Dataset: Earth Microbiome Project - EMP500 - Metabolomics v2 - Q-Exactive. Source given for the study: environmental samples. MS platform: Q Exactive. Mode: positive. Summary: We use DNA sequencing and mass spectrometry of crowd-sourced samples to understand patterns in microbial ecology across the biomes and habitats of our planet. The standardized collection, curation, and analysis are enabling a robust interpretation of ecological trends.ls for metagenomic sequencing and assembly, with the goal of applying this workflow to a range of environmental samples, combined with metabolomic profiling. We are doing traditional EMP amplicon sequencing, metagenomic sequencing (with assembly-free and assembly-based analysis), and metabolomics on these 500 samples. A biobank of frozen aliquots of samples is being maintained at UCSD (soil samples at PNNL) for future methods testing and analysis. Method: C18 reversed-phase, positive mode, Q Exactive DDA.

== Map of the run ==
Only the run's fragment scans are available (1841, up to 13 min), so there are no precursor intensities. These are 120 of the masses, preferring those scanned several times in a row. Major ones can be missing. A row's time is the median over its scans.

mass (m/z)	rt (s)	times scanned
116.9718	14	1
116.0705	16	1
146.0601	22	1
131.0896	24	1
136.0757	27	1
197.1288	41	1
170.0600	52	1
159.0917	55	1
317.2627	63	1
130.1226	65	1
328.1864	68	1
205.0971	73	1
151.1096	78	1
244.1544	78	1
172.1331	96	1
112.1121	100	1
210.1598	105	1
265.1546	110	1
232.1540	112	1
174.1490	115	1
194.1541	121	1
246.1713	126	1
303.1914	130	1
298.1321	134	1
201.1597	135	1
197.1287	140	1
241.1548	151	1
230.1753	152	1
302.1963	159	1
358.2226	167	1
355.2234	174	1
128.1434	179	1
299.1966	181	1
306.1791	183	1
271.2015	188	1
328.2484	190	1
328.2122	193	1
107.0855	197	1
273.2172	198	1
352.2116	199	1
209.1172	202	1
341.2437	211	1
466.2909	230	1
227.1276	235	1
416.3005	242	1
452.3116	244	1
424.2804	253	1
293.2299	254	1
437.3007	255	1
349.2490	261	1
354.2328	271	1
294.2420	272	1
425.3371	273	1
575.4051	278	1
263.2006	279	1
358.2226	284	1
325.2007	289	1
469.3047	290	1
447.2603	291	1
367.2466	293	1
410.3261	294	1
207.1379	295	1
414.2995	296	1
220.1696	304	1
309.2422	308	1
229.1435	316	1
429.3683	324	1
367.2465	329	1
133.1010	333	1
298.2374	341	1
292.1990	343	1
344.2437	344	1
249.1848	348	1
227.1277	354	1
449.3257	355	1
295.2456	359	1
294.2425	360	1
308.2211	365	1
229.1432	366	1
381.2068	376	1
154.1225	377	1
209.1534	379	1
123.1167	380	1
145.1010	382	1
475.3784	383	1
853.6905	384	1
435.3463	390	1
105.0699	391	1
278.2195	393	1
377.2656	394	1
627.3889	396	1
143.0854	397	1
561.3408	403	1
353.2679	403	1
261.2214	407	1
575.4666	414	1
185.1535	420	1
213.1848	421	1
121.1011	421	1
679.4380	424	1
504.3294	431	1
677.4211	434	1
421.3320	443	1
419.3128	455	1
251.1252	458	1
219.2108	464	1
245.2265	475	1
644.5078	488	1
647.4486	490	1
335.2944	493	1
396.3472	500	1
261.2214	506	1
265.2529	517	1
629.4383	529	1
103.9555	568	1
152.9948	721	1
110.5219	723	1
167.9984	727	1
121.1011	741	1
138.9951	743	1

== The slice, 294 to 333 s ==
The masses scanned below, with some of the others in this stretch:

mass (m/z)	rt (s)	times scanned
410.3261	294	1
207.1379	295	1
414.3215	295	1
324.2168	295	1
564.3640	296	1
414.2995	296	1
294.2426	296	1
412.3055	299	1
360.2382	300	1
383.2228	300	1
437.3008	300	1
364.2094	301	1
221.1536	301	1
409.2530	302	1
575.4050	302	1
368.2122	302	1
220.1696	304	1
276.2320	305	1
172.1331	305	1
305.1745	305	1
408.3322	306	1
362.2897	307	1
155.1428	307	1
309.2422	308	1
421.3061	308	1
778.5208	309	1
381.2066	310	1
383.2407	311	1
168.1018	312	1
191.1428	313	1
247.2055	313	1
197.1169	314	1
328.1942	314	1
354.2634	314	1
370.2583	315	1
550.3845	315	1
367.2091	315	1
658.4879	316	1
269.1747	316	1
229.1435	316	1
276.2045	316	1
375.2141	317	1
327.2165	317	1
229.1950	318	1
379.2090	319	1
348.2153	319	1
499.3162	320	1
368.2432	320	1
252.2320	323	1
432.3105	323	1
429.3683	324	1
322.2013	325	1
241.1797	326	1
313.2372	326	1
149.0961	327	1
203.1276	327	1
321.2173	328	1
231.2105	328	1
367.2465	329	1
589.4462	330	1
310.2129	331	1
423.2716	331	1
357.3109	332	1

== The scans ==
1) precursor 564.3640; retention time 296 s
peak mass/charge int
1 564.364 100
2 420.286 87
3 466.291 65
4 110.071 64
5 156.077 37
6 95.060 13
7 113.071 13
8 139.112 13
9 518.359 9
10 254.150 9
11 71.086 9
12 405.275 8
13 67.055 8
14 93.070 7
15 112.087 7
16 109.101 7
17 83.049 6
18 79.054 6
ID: The ion is C30H50N3O7+.
Peak assignments: m/z 67.055 C5H7+; m/z 71.086 C5H11+; m/z 79.054 C6H7+; m/z 83.049 C5H7O+; m/z 93.070 C7H9+; m/z 95.060 C5H7N2+; m/z 109.101 C8H13+; m/z 110.071 C5H8N3+; m/z 112.087 C5H10N3+; m/z 113.071 C5H9N2O+; m/z 139.112 C9H15O+; m/z 156.077 C6H10N3O2+; m/z 254.150 C12H20N3O3+; m/z 405.275 C23H37N2O4+; m/z 420.286 C23H38N3O4+; m/z 466.291 C24H40N3O6+ loss of C6H10O; m/z 518.359 C29H48N3O5+ loss of CH2O2; m/z 564.364 C30H50N3O7+ precursor

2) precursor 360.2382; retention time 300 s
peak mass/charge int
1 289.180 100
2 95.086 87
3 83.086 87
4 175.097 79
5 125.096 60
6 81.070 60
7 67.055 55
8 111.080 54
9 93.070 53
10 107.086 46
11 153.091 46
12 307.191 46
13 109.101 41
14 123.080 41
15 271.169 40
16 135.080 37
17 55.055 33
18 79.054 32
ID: Tentative composition C18H34NO6+.
Peak assignments: m/z 55.055 C4H7+; m/z 67.055 C5H7+; m/z 79.054 C6H7+; m/z 81.070 C6H9+; m/z 83.086 C6H11+; m/z 93.070 C7H9+; m/z 95.086 C7H11+; m/z 107.086 C8H11+; m/z 109.101 C8H13+; m/z 111.080 C7H11O+; m/z 123.080 C8H11O+; m/z 125.096 C8H13O+; m/z 135.080 C9H11O+; m/z 153.091 C9H13O2+; m/z 175.097 C8H15O4+; m/z 271.169 C18H23O2+; m/z 289.180 C18H25O3+; m/z 307.191 C18H27O4+ loss of 2 H2O + NH3

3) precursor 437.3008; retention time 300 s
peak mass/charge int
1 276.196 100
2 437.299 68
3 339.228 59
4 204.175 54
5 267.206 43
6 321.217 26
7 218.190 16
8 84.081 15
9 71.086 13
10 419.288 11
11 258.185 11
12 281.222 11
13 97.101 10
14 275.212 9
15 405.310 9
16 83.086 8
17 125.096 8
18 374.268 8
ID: The ion is C24H41N2O5+.
Peak assignments: m/z 71.086 C5H11+; m/z 83.086 C6H11+; m/z 84.081 C5H10N+; m/z 97.101 C7H13+; m/z 125.096 C8H13O+; m/z 204.175 C14H22N+; m/z 218.190 C15H24N+; m/z 258.185 C17H24NO+; m/z 267.206 C15H27N2O2+; m/z 275.212 C17H27N2O+; m/z 276.196 C17H26NO2+; m/z 281.222 C16H29N2O2+; m/z 321.217 C18H29N2O3+; m/z 339.228 C18H31N2O4+ loss of C6H10O; m/z 374.268 C23H36NO3+ loss of CH5NO2; m/z 437.299 C24H41N2O5+ precursor

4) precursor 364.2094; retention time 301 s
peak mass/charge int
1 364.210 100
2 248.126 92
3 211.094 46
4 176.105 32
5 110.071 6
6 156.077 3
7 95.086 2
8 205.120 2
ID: Ion C18H31NNaO5+, likely [M+Na]+ of C18H31NO5; structure open.
Peak assignments: m/z 176.105 C9H15NNaO+; m/z 211.094 C9H16NaO4+; m/z 248.126 C12H19NNaO3+; m/z 364.210 C18H31NNaO5+ precursor

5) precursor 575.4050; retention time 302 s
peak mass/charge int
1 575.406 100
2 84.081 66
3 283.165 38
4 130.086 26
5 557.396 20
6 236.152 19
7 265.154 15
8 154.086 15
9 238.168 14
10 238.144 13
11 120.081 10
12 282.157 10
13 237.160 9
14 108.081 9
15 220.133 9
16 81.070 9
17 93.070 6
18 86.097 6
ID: The ion is C33H55N2O6+.
Peak assignments: m/z 81.070 C6H9+; m/z 84.081 C5H10N+; m/z 86.097 C5H12N+; m/z 93.070 C7H9+; m/z 108.081 C7H10N+; m/z 120.081 C8H10N+; m/z 130.086 C6H12NO2+; m/z 154.086 C8H12NO2+; m/z 220.133 C13H18NO2+; m/z 236.152 C13H20N2O2+•; m/z 237.160 C13H21N2O2+; m/z 238.144 C13H20NO3+; m/z 238.168 C13H22N2O2+•; m/z 265.154 C14H21N2O3+; m/z 282.157 C14H22N2O4+•; m/z 283.165 C14H23N2O4+; m/z 557.396 C33H53N2O5+ loss of H2O; m/z 575.406 C33H55N2O6+ precursor

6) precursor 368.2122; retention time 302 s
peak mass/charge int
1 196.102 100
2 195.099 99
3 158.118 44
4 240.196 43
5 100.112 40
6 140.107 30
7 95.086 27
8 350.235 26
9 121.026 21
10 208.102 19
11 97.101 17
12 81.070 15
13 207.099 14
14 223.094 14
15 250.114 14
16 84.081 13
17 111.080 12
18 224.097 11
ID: Low-mass fragments fit 158.118 C8H16NO2+, 140.107 C8H14NO+, 111.080 C7H11O+, 100.112 C6H14N+, 97.101 C7H13+, 95.086 C7H11+, 84.081 C5H10N+, 81.070 C6H9+.

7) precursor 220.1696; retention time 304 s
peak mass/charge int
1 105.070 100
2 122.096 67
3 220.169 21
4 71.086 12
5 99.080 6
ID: Ion C14H22NO+, likely [M+H]+ of C14H21NO; structure open. Class: Fatty Acyls.
Ranked candidates for C14H21NO [M+H]+: 3-methyl-N-(2-phenylethyl)pentanamide, CCC(C)CC(=O)NCCc1ccccc1: 0.13; Phenylethylamide 219.2, CCCCCC(=O)NCCc1ccccc1: 0.09; other: 0.78
Peak assignments: m/z 71.086 C5H11+; m/z 99.080 C6H11O+; m/z 105.070 C8H9+; m/z 122.096 C8H12N+ loss of C6H10O; m/z 220.169 C14H22NO+ precursor

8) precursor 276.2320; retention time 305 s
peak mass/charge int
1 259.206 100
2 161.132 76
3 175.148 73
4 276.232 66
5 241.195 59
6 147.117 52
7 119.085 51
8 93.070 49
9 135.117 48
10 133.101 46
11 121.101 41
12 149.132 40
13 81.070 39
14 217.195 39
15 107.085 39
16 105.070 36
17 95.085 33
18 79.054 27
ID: The ion is C18H30NO+.
Peak assignments: m/z 79.054 C6H7+; m/z 81.070 C6H9+; m/z 93.070 C7H9+; m/z 95.085 C7H11+; m/z 105.070 C8H9+; m/z 107.085 C8H11+; m/z 119.085 C9H11+; m/z 135.117 C10H15+; m/z 147.117 C11H15+; m/z 149.132 C11H17+; m/z 161.132 C12H17+; m/z 175.148 C13H19+; m/z 217.195 C16H25+ loss of C2H5NO; m/z 241.195 C18H25+ loss of H2O + NH3; m/z 259.206 C18H27O+ loss of NH3; m/z 276.232 C18H30NO+ precursor

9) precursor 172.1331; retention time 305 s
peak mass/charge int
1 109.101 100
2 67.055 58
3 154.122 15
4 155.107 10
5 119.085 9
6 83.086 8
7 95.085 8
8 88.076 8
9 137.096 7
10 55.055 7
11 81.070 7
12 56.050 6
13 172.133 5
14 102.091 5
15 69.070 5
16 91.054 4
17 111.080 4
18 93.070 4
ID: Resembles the [M+H]+ spectrum of FA 9:2 (m/z 155.1067); the precursor differs by +H3N. Ion formula C9H18NO2+. Reads as ammonia added, most simply the ammonium adduct of the same compound. The link is tentative.
Peak assignments: m/z 55.055 C4H7+; m/z 67.055 C5H7+; m/z 69.070 C5H9+; m/z 81.070 C6H9+ loss of C3H9NO2; m/z 83.086 C6H11+ loss of C3H7NO2; m/z 88.076 C4H10NO+ loss of C5H8O; m/z 91.054 C7H7+; m/z 93.070 C7H9+; m/z 95.085 C7H11+ loss of C2H7NO2; m/z 102.091 C5H12NO+ loss of C4H6O; m/z 109.101 C8H13+ loss of CH5NO2; m/z 111.080 C7H11O+ loss of C2H7NO; m/z 119.085 C9H11+ loss of 2 H2O + NH3; m/z 137.096 C9H13O+ loss of H2O + NH3; m/z 154.122 C9H16NO+ loss of H2O; m/z 155.107 C9H15O2+ loss of NH3; m/z 172.133 C9H18NO2+ precursor

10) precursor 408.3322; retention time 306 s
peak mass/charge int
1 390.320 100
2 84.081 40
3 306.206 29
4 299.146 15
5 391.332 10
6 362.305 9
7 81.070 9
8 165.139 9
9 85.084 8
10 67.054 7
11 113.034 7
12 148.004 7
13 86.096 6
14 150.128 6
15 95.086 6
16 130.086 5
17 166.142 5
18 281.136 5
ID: Low-mass fragments fit 165.139 C10H17N2+, 150.128 C10H16N+, 130.086 C6H12NO2+, 113.034 C4H5N2O2+, 95.086 C7H11+, 86.096 C5H12N+, 84.081 C5H10N+, 81.070 C6H9+, 67.054 C5H7+. Often a marker: 84.081 (lysine or pipecolate immonium); isomers are possible.

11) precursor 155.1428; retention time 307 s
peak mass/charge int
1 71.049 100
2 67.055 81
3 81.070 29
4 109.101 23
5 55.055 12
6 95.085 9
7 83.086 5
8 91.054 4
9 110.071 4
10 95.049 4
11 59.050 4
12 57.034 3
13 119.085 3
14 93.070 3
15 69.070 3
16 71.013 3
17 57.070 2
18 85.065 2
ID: The ion is C10H19O+.
Peak assignments: m/z 55.055 C4H7+; m/z 67.055 C5H7+ loss of C5H12O; m/z 71.049 C4H7O+ loss of C6H12; m/z 81.070 C6H9+ loss of C4H10O; m/z 83.086 C6H11+ loss of C4H8O; m/z 95.085 C7H11+ loss of C3H8O; m/z 109.101 C8H13+ loss of C2H6O

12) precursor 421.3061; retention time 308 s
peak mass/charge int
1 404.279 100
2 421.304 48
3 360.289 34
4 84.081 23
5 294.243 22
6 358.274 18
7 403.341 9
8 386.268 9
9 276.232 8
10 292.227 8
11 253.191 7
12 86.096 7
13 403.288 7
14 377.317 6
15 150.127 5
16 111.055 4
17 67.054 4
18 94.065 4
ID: The ion is C24H41N2O4+.
Peak assignments: m/z 67.054 C5H7+; m/z 84.081 C5H10N+; m/z 86.096 C5H12N+; m/z 111.055 C5H7N2O+; m/z 150.127 C10H16N+; m/z 253.191 C14H25N2O2+; m/z 276.232 C18H30NO+; m/z 292.227 C18H30NO2+; m/z 294.243 C18H32NO2+; m/z 358.274 C23H36NO2+ loss of CH5NO2; m/z 360.289 C23H38NO2+ loss of CH3NO2; m/z 377.317 C23H41N2O2+ loss of CO2; m/z 386.268 C24H36NO3+ loss of H2O + NH3; m/z 404.279 C24H38NO4+ loss of NH3; m/z 421.304 C24H41N2O4+ precursor

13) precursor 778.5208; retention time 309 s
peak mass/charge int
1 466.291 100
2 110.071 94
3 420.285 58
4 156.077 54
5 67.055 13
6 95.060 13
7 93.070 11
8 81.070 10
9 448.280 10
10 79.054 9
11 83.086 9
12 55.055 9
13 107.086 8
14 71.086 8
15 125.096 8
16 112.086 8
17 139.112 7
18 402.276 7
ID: Low-mass fragments fit 156.077 C6H10N3O2+, 139.112 C9H15O+, 125.096 C8H13O+, 112.086 C5H10N3+, 110.071 C5H8N3+, 107.086 C8H11+, 95.060 C5H7N2+, 93.070 C7H9+, 83.086 C6H11+, 81.070 C6H9+, 79.054 C6H7+, 71.086 C5H11+, 67.055 C5H7+. Often a marker: 110.071 (histidine immonium); isomers are possible.

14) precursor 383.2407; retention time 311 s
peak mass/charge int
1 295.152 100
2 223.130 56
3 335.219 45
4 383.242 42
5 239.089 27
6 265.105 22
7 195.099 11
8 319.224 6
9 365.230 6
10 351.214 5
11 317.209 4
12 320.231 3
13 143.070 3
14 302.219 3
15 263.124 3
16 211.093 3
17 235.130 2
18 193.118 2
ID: Ion C19H36NaO6+, likely [M+Na]+ of C19H36O6; structure open. Class: Fatty Acyls.
Peak assignments: m/z 195.099 C9H16NaO3+; m/z 223.130 C11H20NaO3+; m/z 239.089 C10H16NaO5+; m/z 295.152 C14H24NaO5+ loss of C5H12O; m/z 319.224 C18H32NaO3+ loss of CH2O2 + H2O; m/z 335.219 C18H32NaO4+ loss of CH4O2; m/z 351.214 C18H32NaO5+ loss of CH4O; m/z 365.230 C19H34NaO5+ loss of H2O; m/z 383.242 C19H36NaO6+ precursor

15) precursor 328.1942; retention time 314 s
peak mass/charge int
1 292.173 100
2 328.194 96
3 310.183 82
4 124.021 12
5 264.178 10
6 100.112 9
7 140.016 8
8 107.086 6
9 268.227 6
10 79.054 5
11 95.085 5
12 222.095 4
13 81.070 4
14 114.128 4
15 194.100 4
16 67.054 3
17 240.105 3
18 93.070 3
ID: The ion is C17H30NO3S+.
Peak assignments: m/z 79.054 C6H7+; m/z 81.070 C6H9+; m/z 95.085 C7H11+; m/z 100.112 C6H14N+; m/z 107.086 C8H11+; m/z 114.128 C7H16N+; m/z 124.021 C6H6NS+; m/z 140.016 C6H6NOS+; m/z 264.178 C16H26NS+ loss of CH2O2 + H2O; m/z 268.227 C16H30NO2+ loss of COS; m/z 292.173 C17H26NOS+ loss of 2 H2O; m/z 310.183 C17H28NO2S+ loss of H2O; m/z 328.194 C17H30NO3S+ precursor

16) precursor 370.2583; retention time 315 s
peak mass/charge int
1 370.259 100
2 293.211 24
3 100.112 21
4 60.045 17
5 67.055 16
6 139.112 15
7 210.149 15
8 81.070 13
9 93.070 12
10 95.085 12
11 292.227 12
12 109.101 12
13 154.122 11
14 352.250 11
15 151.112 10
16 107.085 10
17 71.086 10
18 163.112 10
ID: The ion is C20H36NO5+.
Peak assignments: m/z 60.045 C2H6NO+; m/z 67.055 C5H7+; m/z 71.086 C5H11+; m/z 81.070 C6H9+; m/z 93.070 C7H9+; m/z 95.085 C7H11+; m/z 100.112 C6H14N+; m/z 107.085 C8H11+; m/z 109.101 C8H13+; m/z 139.112 C9H15O+; m/z 151.112 C10H15O+; m/z 154.122 C9H16NO+; m/z 163.112 C11H15O+; m/z 210.149 C12H20NO2+; m/z 292.227 C18H30NO2+ loss of C2H6O3; m/z 293.211 C18H29O3+ loss of C2H7NO2; m/z 370.259 C20H36NO5+ precursor

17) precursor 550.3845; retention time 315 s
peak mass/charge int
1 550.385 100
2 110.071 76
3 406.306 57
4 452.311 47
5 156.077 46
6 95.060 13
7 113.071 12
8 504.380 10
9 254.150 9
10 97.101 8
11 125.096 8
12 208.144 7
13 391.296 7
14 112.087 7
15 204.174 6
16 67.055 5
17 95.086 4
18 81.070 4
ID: Ion C30H52N3O6+, likely [M+H]+ of C30H51N3O6; structure open.
Peak assignments: m/z 67.055 C5H7+; m/z 81.070 C6H9+; m/z 95.060 C5H7N2+; m/z 95.086 C7H11+; m/z 97.101 C7H13+; m/z 110.071 C5H8N3+; m/z 112.087 C5H10N3+; m/z 113.071 C5H9N2O+; m/z 125.096 C8H13O+; m/z 156.077 C6H10N3O2+; m/z 204.174 C14H22N+; m/z 208.144 C11H18N3O+; m/z 254.150 C12H20N3O3+; m/z 391.296 C23H39N2O3+; m/z 406.306 C23H40N3O3+; m/z 452.311 C24H42N3O5+ loss of C6H10O; m/z 504.380 C29H50N3O4+ loss of CH2O2; m/z 550.385 C30H52N3O6+ precursor

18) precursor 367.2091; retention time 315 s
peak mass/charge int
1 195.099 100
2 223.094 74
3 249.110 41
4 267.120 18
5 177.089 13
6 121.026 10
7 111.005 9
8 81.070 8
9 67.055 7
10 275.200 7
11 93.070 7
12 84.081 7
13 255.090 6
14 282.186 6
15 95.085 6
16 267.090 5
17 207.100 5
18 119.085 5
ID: The ion is C18H32NaO6+.
Peak assignments: m/z 67.055 C5H7+; m/z 81.070 C6H9+; m/z 93.070 C7H9+; m/z 95.085 C7H11+; m/z 111.005 C3H4NaO3+; m/z 119.085 C9H11+; m/z 121.026 C5H6NaO2+; m/z 177.089 C9H14NaO2+; m/z 195.099 C9H16NaO3+; m/z 207.100 C10H16NaO3+; m/z 223.094 C10H16NaO4+; m/z 249.110 C12H18NaO4+; m/z 267.120 C12H20NaO5+; m/z 275.200 C18H27O2+

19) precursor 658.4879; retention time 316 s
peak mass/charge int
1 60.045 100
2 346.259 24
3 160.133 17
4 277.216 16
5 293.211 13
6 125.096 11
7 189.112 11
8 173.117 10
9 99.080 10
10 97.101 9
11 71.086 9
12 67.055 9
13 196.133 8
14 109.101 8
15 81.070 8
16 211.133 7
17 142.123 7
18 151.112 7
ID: Formula candidates: C36H68NO9+, score 0.67. If C36H68NO9+: fragments: 346.259 C18H36NO5+, 293.211 C18H29O3+, 277.216 C18H29O2+, 211.133 C12H19O3+, 196.133 C11H18NO2+, 189.112 C9H17O4+, 173.117 C9H17O3+, 160.133 C8H18NO2+, 151.112 C10H15O+, 125.096 C8H13O+, 109.101 C8H13+, 99.080 C6H11O+, 97.101 C7H13+, 81.070 C6H9+, 71.086 C5H11+, 67.055 C5H7+.

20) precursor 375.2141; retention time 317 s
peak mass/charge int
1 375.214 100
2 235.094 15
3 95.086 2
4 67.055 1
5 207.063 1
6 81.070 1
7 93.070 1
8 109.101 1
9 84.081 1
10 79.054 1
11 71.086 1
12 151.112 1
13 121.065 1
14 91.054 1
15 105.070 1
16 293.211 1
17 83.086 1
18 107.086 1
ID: Ion C20H32NaO5+, likely [M+Na]+ of C20H32O5; structure open.
Ranked candidates for C20H32O5 [M+Na]+: Thromboxane A2, CCCCCC(O)C=CC1OC2CC(O2)C1CC=CCCCC(=O)O: 0.11; CCCCCC=CCC(O)C(O)C=CC1CC=CC(O)CCC(=O)O1 (in silico): 0.03; other: 0.86
Peak assignments: m/z 67.055 C5H7+; m/z 71.086 C5H11+; m/z 79.054 C6H7+; m/z 81.070 C6H9+; m/z 83.086 C6H11+; m/z 91.054 C7H7+; m/z 93.070 C7H9+; m/z 95.086 C7H11+; m/z 105.070 C8H9+; m/z 107.086 C8H11+; m/z 109.101 C8H13+; m/z 121.065 C8H9O+; m/z 151.112 C10H15O+; m/z 207.063 C9H12NaO4+; m/z 235.094 C11H16NaO4+; m/z 293.211 C18H29O3+ loss of C2H3NaO2; m/z 375.214 C20H32NaO5+ precursor

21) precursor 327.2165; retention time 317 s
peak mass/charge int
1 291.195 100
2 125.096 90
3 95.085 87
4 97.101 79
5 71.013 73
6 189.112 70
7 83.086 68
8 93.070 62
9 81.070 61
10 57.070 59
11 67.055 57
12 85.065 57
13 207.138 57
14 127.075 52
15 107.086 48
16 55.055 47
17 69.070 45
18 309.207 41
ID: The ion is C18H31O5+.
Peak assignments: m/z 55.055 C4H7+; m/z 57.070 C4H9+; m/z 67.055 C5H7+; m/z 69.070 C5H9+; m/z 71.013 C3H3O2+; m/z 81.070 C6H9+; m/z 83.086 C6H11+; m/z 85.065 C5H9O+; m/z 93.070 C7H9+; m/z 95.085 C7H11+; m/z 97.101 C7H13+; m/z 107.086 C8H11+; m/z 125.096 C8H13O+; m/z 127.075 C7H11O2+; m/z 189.112 C9H17O4+; m/z 207.138 C13H19O2+; m/z 291.195 C18H27O3+ loss of 2 H2O; m/z 309.207 C18H29O4+ loss of H2O

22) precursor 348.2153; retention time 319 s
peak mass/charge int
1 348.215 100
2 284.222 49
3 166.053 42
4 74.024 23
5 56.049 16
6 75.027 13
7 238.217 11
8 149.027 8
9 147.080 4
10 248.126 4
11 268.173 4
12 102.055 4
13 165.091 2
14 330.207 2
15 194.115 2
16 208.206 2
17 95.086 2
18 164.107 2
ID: Low-mass fragments fit 102.055 C4H8NO2+, 74.024 C2H4NO2+, 56.049 C3H6N+.

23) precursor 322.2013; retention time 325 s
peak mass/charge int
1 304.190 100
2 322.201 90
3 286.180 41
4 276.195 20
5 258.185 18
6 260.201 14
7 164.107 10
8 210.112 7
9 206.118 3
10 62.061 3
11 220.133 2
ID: Ion C18H28NO4+, likely [M+H]+ of C18H27NO4; structure open.
Peak assignments: m/z 164.107 C10H14NO+; m/z 210.112 C11H16NO3+; m/z 258.185 C17H24NO+ loss of CH2O2 + H2O; m/z 260.201 C17H26NO+ loss of CH2O3; m/z 276.195 C17H26NO2+ loss of CH2O2; m/z 286.180 C18H24NO2+ loss of 2 H2O; m/z 304.190 C18H26NO3+ loss of H2O; m/z 322.201 C18H28NO4+ precursor

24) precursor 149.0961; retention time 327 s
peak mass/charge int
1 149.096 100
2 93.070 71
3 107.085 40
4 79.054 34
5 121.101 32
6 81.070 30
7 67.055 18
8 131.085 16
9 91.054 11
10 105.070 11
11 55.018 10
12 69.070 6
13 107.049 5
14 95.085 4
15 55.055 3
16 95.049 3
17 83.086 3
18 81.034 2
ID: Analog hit: 3-(2-methylpropyl)-3a,4,5,6-tetrahydro-2-benzofuran-1(3h)-one | CC(C)CC1OC(=O)C2=CCCCC21 | [M+H-H2O]+ | delta -28.0313 | -C2H4. That gives C10H13O+. The scaffold is a hypothesis.
Peak assignments: m/z 55.018 C3H3O+ loss of C7H10; m/z 55.055 C4H7+ loss of C6H6O; m/z 67.055 C5H7+ loss of C5H6O; m/z 69.070 C5H9+ loss of C5H4O; m/z 79.054 C6H7+ loss of C4H6O; m/z 81.034 C5H5O+ loss of C5H8; m/z 81.070 C6H9+ loss of C4H4O; m/z 83.086 C6H11+ loss of C4H2O; m/z 91.054 C7H7+ loss of C3H6O; m/z 93.070 C7H9+ loss of C3H4O; m/z 95.049 C6H7O+ loss of C4H6; m/z 95.085 C7H11+ loss of C3H2O; m/z 105.070 C8H9+ loss of C2H4O; m/z 107.049 C7H7O+ loss of C3H6; m/z 107.085 C8H11+ loss of C2H2O; m/z 131.085 C10H11+ loss of H2O; m/z 149.096 C10H13O+ precursor

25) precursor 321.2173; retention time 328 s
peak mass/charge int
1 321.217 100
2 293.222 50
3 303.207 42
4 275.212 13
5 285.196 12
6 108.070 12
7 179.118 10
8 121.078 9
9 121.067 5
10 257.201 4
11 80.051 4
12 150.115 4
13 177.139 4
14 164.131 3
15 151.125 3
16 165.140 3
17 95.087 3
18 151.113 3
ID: The ion is C18H29N2O3+.
Peak assignments: m/z 177.139 C11H17N2+; m/z 179.118 C10H15N2O+; m/z 257.201 C17H25N2+ loss of CH2O2 + H2O; m/z 275.212 C17H27N2O+ loss of CH2O2; m/z 285.196 C18H25N2O+ loss of 2 H2O; m/z 293.222 C17H29N2O2+ loss of CO; m/z 303.207 C18H27N2O2+ loss of H2O; m/z 321.217 C18H29N2O3+ precursor

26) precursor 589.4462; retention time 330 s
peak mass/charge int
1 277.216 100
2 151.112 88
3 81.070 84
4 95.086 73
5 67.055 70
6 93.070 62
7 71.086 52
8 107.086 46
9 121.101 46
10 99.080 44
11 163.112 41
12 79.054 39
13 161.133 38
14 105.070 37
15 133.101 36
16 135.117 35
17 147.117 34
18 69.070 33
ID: The ion is C36H61O6+.
Peak assignments: m/z 67.055 C5H7+; m/z 69.070 C5H9+; m/z 71.086 C5H11+; m/z 79.054 C6H7+; m/z 81.070 C6H9+; m/z 93.070 C7H9+; m/z 95.086 C7H11+; m/z 99.080 C6H11O+; m/z 105.070 C8H9+; m/z 107.086 C8H11+; m/z 135.117 C10H15+; m/z 147.117 C11H15+; m/z 151.112 C10H15O+; m/z 161.133 C12H17+; m/z 163.112 C11H15O+; m/z 277.216 C18H29O2+

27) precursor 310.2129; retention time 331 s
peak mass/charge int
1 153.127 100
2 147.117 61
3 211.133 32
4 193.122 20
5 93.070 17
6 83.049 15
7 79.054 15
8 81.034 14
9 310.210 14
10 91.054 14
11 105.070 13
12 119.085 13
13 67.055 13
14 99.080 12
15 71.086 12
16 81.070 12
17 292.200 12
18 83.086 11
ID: Low-mass fragments fit 153.127 C10H17O+, 147.117 C11H15+, 119.085 C9H11+, 105.070 C8H9+, 99.080 C6H11O+, 93.070 C7H9+, 91.054 C7H7+, 83.086 C6H11+, 83.049 C5H7O+, 81.070 C6H9+, 81.034 C5H5O+, 79.054 C6H7+, 71.086 C5H11+, 67.055 C5H7+.

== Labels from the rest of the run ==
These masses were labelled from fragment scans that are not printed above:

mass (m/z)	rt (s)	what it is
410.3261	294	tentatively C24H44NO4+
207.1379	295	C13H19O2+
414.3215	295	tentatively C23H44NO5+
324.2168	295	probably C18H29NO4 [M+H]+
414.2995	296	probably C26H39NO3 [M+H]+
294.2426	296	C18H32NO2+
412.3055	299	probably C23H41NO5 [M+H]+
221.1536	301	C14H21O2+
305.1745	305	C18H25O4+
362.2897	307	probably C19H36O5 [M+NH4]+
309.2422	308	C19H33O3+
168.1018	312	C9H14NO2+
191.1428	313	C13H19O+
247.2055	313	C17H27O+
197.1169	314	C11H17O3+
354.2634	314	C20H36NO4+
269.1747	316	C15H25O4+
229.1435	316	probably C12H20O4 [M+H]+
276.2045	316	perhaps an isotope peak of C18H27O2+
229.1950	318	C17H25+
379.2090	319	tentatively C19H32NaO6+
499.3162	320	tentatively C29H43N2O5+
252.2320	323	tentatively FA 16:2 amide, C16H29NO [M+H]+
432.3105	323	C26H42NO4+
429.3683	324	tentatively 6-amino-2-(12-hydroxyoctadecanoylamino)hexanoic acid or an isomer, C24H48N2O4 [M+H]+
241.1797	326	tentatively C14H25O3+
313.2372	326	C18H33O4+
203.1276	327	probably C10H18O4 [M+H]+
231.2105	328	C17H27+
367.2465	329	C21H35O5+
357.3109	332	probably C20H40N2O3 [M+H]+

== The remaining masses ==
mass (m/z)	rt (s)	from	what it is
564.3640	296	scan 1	C30H50N3O7+
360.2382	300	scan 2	tentatively C18H34NO6+
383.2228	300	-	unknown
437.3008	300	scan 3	C24H41N2O5+
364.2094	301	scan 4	probably C18H31NO5 [M+Na]+
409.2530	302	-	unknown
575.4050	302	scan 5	C33H55N2O6+
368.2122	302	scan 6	unknown
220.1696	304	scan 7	probably C14H21NO [M+H]+
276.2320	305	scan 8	C18H30NO+
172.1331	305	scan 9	C9H18NO2+
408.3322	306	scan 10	unknown
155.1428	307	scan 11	C10H19O+
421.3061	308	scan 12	C24H41N2O4+
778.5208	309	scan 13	unknown
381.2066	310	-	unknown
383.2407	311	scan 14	probably C19H36O6 [M+Na]+
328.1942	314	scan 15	C17H30NO3S+
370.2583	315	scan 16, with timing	probably [M+NH4]+ of the molecule that gives 375.2141 (C20H32O5)
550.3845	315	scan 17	probably C30H51N3O6 [M+H]+
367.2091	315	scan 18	C18H32NaO6+
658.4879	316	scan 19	unknown
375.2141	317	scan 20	probably C20H32O5 [M+Na]+
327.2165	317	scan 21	C18H31O5+
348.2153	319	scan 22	unknown
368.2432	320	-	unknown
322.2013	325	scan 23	probably C18H27NO4 [M+H]+
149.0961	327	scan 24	C10H13O+
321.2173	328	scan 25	C18H29N2O3+
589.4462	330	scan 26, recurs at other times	C36H61O6+ (perhaps background, or a peak's tail)
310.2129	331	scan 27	unknown
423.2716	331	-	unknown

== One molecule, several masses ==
- At 317 s, 2 masses probably come from one molecule, C20H32O5: 375.2141 [M+Na]+ and 370.2583 [M+NH4]+.